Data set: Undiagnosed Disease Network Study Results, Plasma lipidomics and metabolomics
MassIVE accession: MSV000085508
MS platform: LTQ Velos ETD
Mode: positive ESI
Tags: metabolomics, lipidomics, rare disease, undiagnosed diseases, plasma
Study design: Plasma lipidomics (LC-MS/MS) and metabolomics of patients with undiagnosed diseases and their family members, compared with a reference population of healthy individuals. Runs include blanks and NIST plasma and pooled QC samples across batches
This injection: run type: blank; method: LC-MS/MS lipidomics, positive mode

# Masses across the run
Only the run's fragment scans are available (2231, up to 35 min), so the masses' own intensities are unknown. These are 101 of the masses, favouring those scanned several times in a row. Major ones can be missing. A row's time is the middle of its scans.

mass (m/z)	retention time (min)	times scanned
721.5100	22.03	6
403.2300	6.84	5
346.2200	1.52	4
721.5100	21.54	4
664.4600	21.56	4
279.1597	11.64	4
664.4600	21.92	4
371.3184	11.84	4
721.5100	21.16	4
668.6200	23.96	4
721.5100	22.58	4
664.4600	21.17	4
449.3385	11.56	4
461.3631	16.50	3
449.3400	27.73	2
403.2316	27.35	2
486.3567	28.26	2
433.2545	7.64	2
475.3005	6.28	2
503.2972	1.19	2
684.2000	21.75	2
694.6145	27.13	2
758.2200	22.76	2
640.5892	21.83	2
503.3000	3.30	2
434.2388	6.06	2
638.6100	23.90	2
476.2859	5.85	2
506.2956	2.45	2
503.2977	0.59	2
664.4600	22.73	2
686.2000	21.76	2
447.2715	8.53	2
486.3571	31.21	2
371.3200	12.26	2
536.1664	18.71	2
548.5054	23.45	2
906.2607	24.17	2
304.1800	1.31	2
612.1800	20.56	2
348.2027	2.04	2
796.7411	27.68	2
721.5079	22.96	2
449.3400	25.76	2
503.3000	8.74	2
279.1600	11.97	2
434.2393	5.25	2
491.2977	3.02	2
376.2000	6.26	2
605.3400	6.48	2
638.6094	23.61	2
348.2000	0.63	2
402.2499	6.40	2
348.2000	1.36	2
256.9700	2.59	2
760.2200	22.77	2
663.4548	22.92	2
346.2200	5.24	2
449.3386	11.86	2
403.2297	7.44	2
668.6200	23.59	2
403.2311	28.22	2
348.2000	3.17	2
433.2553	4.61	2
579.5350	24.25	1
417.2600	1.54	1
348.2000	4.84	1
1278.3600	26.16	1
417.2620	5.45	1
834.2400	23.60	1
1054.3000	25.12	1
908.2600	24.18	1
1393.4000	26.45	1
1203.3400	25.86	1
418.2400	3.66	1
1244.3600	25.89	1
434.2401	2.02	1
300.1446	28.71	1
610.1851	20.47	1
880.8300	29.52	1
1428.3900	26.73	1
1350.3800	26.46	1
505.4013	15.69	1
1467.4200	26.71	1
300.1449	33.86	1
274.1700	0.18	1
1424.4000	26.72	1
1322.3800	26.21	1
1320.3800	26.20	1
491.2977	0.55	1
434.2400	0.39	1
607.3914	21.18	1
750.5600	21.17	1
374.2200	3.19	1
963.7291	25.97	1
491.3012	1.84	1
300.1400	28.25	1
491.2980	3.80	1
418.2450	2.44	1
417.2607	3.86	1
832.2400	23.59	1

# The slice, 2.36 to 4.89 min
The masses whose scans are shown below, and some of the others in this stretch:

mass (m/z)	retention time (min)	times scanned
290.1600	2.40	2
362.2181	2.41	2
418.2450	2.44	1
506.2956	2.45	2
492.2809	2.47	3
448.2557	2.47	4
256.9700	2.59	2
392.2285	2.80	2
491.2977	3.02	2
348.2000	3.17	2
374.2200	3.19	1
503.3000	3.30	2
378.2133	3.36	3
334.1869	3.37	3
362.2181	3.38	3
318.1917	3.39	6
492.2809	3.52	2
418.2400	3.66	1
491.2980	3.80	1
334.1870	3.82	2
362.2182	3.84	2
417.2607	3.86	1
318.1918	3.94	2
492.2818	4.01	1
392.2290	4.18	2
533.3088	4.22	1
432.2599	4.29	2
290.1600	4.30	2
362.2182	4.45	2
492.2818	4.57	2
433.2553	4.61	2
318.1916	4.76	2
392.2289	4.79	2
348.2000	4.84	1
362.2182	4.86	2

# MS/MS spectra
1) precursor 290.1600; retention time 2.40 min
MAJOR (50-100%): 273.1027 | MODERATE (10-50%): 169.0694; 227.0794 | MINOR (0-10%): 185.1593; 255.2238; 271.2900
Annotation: Composition C13H24NO6+; not identified further. This scan alone may not settle the call. Some main peaks are unassigned, so the spectrum may be mixed.

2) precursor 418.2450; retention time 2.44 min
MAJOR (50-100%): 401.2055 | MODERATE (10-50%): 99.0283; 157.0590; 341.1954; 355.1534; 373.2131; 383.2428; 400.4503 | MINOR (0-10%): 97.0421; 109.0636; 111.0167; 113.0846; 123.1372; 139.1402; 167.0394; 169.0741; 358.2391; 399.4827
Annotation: Best ion formula, uncertain: C20H36NO8+. This scan alone may not settle the call.

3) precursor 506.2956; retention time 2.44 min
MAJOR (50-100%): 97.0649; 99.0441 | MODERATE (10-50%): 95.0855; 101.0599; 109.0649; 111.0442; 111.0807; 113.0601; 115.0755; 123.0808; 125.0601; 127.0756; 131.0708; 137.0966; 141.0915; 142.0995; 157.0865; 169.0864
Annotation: By mass alone: 157.0865 C8H13O3+, 141.0915 C8H13O2+, 137.0966 C9H13O+, 131.0708 C6H11O3+, 127.0756 C7H11O2+, 125.0601 C7H9O2+, 123.0808 C8H11O+, 115.0755 C6H11O2+, 113.0601 C6H9O2+, 111.0807 C7H11O+, 111.0442 C6H7O2+, 109.0649 C7H9O+, 101.0599 C5H9O2+, 99.0441 C5H7O2+, 97.0649 C6H9O+, 95.0855 C7H11+. Tentative formulas, best first: C24H44NO10+, score 0.44.

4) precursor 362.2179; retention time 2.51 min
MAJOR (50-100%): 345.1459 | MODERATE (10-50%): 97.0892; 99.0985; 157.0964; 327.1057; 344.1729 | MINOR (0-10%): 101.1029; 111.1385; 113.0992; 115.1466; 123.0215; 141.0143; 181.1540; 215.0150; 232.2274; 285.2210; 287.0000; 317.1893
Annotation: Composition C17H32NO7+; not identified further. This scan alone may not settle the call. Some main peaks are unassigned, so the spectrum may be mixed.

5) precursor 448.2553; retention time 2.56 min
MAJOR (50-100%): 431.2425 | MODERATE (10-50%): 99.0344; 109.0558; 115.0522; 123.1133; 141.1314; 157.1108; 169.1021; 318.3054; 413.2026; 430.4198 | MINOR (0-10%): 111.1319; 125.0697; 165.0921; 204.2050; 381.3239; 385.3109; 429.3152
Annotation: By mass alone: 169.1021 C13H13+.

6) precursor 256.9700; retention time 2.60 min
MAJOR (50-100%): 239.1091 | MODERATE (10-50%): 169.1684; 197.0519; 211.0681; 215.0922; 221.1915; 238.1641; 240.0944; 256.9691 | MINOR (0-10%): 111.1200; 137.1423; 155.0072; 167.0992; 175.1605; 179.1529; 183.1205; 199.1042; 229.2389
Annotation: Likely inorganic or metal-containing ion. This scan alone may not settle the call.

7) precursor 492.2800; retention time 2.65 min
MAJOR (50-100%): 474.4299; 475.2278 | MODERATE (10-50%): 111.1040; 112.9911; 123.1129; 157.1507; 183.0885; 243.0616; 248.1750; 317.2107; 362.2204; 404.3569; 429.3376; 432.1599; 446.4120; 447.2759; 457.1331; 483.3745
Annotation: Best ion formula, uncertain: C23H42NO10+. This scan alone may not settle the call. Some main peaks are unassigned, so the spectrum may be mixed.

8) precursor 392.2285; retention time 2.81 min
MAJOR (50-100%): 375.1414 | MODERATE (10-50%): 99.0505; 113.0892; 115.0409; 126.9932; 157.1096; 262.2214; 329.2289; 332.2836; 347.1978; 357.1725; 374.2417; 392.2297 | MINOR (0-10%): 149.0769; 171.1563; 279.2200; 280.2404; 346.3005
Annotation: Best ion formula, uncertain: C19H30N5O4+. This scan alone may not settle the call. Some main peaks are unassigned, so the spectrum may be mixed.

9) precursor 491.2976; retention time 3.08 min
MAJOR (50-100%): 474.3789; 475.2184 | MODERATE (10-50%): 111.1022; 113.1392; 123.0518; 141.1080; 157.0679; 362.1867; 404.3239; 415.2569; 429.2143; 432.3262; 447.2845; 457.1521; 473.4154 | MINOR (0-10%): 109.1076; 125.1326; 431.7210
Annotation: By mass alone: 125.1326 C9H17+.

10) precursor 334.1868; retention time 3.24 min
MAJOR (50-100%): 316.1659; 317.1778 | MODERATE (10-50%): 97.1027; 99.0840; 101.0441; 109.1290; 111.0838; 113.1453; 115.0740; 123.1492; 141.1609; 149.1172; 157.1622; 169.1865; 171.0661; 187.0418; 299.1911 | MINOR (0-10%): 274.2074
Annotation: Composition C15H28NO7+; not identified further. This scan alone may not settle the call. Some main peaks are unassigned, so the spectrum may be mixed.

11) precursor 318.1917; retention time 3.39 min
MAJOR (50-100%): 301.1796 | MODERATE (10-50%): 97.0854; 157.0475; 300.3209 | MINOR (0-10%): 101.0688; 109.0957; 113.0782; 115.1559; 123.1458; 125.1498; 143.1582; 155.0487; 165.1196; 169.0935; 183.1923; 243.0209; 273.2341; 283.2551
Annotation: Composition C15H28NO6+; not identified further. This scan alone may not settle the call. Some main peaks are unassigned, so the spectrum may be mixed.

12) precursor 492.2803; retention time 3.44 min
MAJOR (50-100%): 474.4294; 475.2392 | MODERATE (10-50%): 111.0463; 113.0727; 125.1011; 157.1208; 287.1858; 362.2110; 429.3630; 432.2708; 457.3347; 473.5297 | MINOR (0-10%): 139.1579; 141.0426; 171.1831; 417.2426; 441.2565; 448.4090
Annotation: Best ion formula, uncertain: C23H42NO10+. This scan alone may not settle the call.

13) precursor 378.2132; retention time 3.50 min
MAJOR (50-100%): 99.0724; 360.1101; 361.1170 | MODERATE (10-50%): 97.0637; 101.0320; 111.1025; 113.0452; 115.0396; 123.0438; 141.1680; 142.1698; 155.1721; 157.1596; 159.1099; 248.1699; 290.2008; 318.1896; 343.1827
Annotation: Best ion formula, uncertain: C17H32NO8+. This scan alone may not settle the call. Some main peaks are unassigned, so the spectrum may be mixed.

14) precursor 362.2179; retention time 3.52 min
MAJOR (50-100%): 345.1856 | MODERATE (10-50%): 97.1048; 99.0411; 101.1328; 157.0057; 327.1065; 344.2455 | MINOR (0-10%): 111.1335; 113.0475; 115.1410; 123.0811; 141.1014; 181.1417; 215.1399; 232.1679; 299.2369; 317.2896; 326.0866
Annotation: Composition C17H32NO7+; not identified further. This scan alone may not settle the call. Some main peaks are unassigned, so the spectrum may be mixed.

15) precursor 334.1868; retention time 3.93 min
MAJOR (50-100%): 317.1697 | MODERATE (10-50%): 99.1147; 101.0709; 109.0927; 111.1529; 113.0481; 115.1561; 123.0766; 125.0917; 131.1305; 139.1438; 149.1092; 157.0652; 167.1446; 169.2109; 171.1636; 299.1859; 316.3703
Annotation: Composition C15H28NO7+; not identified further. This scan alone may not settle the call. Some main peaks are unassigned, so the spectrum may be mixed.

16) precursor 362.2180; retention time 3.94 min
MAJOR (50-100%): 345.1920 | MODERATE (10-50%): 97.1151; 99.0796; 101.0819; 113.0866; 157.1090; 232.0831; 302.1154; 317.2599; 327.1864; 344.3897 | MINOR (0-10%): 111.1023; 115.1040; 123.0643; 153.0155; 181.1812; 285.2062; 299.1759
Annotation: Composition C17H32NO7+; not identified further. This scan alone may not settle the call.

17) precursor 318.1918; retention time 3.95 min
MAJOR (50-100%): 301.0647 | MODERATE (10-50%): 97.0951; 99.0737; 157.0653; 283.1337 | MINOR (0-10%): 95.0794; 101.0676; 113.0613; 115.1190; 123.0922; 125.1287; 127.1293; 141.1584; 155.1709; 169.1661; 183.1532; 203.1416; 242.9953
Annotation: Composition C15H28NO6+; not identified further. This scan alone may not settle the call. Some main peaks are unassigned, so the spectrum may be mixed.

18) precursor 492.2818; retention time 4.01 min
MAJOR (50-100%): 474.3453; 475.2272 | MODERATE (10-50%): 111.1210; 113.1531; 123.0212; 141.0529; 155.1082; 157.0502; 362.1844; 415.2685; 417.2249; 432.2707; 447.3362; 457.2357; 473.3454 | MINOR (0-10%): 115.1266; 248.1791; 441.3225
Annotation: Composition C23H42NO10+; not identified further. This scan alone may not settle the call.

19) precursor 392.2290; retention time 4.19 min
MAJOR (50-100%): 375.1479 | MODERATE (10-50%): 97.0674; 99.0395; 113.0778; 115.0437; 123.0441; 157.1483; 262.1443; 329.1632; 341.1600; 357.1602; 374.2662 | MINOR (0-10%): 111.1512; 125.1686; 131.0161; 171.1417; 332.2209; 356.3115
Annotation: Best ion formula, uncertain: C18H34NO8+. This scan alone may not settle the call. Some main peaks are unassigned, so the spectrum may be mixed.

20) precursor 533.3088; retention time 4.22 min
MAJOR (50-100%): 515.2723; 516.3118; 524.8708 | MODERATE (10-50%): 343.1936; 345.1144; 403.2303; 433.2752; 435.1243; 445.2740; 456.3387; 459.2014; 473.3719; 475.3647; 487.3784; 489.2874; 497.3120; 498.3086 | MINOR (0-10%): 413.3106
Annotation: Best ion formula, uncertain: C28H46NaO8+. Some main peaks are unassigned, so the spectrum may be mixed.

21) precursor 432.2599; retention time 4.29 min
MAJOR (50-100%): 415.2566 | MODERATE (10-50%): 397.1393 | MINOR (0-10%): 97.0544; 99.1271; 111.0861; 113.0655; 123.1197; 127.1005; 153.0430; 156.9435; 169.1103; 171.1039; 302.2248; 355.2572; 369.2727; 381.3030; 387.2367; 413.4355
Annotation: Best ion formula, uncertain: C21H38NO8+. This scan alone may not settle the call.
Assigned peaks: 415.2566 C21H37NO7+•

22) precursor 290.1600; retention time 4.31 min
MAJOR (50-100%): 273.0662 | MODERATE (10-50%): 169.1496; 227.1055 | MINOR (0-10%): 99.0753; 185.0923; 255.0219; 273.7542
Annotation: Composition C13H24NO6+; not identified further. This scan alone may not settle the call. Some main peaks are unassigned, so the spectrum may be mixed.

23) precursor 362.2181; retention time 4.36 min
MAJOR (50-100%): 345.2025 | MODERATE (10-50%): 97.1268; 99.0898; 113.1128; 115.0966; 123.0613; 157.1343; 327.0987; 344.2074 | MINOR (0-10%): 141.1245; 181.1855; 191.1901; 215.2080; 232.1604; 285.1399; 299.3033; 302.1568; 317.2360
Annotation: Composition C17H32NO7+; not identified further. This scan alone may not settle the call. Some main peaks are unassigned, so the spectrum may be mixed.

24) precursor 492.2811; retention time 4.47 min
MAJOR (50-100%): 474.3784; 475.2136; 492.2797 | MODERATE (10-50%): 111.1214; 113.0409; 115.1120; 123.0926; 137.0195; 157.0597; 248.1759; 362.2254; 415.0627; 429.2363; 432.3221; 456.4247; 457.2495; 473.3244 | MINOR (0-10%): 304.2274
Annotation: Composition C23H42NO10+; not identified further. This scan alone may not settle the call. Some main peaks are unassigned, so the spectrum may be mixed.

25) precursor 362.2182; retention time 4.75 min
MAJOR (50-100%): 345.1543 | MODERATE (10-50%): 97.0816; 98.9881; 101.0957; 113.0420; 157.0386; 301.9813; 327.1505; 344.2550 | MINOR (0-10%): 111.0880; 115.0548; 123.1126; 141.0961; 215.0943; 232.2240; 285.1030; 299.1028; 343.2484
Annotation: Composition C17H32NO7+; not identified further. This scan alone may not settle the call. Some main peaks are unassigned, so the spectrum may be mixed.

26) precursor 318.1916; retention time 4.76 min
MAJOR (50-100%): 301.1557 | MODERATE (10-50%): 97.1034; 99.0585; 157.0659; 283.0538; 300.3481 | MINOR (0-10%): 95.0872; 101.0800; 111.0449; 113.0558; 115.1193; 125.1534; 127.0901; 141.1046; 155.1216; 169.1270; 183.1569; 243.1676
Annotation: Composition C15H28NO6+; not identified further. This scan alone may not settle the call. Some main peaks are unassigned, so the spectrum may be mixed.

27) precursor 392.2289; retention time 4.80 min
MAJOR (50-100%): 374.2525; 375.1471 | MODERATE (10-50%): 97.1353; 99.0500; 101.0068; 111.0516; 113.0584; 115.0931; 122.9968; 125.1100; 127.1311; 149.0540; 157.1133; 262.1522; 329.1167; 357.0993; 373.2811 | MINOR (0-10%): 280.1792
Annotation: Best ion formula, uncertain: C18H34NO8+. This scan alone may not settle the call. Some main peaks are unassigned, so the spectrum may be mixed.

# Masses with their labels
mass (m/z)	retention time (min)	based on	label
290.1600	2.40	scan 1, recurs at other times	probably C13H24NO6+ (the spectrum may be mixed) (perhaps background, or a peak's tail)
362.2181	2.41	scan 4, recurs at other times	probably C17H32NO7+ (the spectrum may be mixed) (perhaps background, or a peak's tail)
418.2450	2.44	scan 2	tentatively C20H36NO8+
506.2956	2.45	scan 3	no label
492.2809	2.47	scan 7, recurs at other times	tentatively C23H42NO10+ (the spectrum may be mixed) (perhaps background, or a peak's tail)
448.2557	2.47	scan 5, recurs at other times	no label (perhaps background, or a peak's tail)
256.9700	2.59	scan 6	probably an inorganic or metal-containing ion
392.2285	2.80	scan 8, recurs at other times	tentatively C19H30N5O4+ (the spectrum may be mixed) (perhaps background, or a peak's tail)
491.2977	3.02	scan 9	no label
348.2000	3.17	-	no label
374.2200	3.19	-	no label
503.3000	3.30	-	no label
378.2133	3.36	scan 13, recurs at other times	tentatively C17H32NO8+ (the spectrum may be mixed) (perhaps background, or a peak's tail)
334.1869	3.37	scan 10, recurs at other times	probably C15H28NO7+ (the spectrum may be mixed) (perhaps background, or a peak's tail)
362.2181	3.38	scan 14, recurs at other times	probably C17H32NO7+ (the spectrum may be mixed) (perhaps background, or a peak's tail)
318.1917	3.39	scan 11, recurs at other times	probably C15H28NO6+ (the spectrum may be mixed) (perhaps background, or a peak's tail)
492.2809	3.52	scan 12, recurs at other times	tentatively C23H42NO10+ (perhaps background, or a peak's tail)
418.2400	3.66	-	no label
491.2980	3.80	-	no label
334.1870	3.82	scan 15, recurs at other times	probably C15H28NO7+ (the spectrum may be mixed) (perhaps background, or a peak's tail)
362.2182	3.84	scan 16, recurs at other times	probably C17H32NO7+ (perhaps background, or a peak's tail)
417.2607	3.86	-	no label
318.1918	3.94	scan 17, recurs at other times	probably C15H28NO6+ (the spectrum may be mixed) (perhaps background, or a peak's tail)
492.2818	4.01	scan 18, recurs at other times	probably C23H42NO10+ (perhaps background, or a peak's tail)
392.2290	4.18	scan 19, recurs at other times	tentatively C18H34NO8+ (the spectrum may be mixed) (perhaps background, or a peak's tail)
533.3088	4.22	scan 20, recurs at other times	tentatively C28H46NaO8+ (the spectrum may be mixed) (perhaps background, or a peak's tail)
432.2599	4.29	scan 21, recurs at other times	tentatively C21H38NO8+ (perhaps background, or a peak's tail)
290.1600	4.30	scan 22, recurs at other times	probably C13H24NO6+ (the spectrum may be mixed) (perhaps background, or a peak's tail)
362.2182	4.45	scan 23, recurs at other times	probably C17H32NO7+ (the spectrum may be mixed) (perhaps background, or a peak's tail)
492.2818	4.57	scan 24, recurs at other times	probably C23H42NO10+ (the spectrum may be mixed) (perhaps background, or a peak's tail)
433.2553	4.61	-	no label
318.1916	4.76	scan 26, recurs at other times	probably C15H28NO6+ (the spectrum may be mixed) (perhaps background, or a peak's tail)
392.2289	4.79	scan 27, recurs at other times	tentatively C18H34NO8+ (the spectrum may be mixed) (perhaps background, or a peak's tail)
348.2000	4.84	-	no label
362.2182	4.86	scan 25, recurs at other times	probably C17H32NO7+ (the spectrum may be mixed) (perhaps background, or a peak's tail)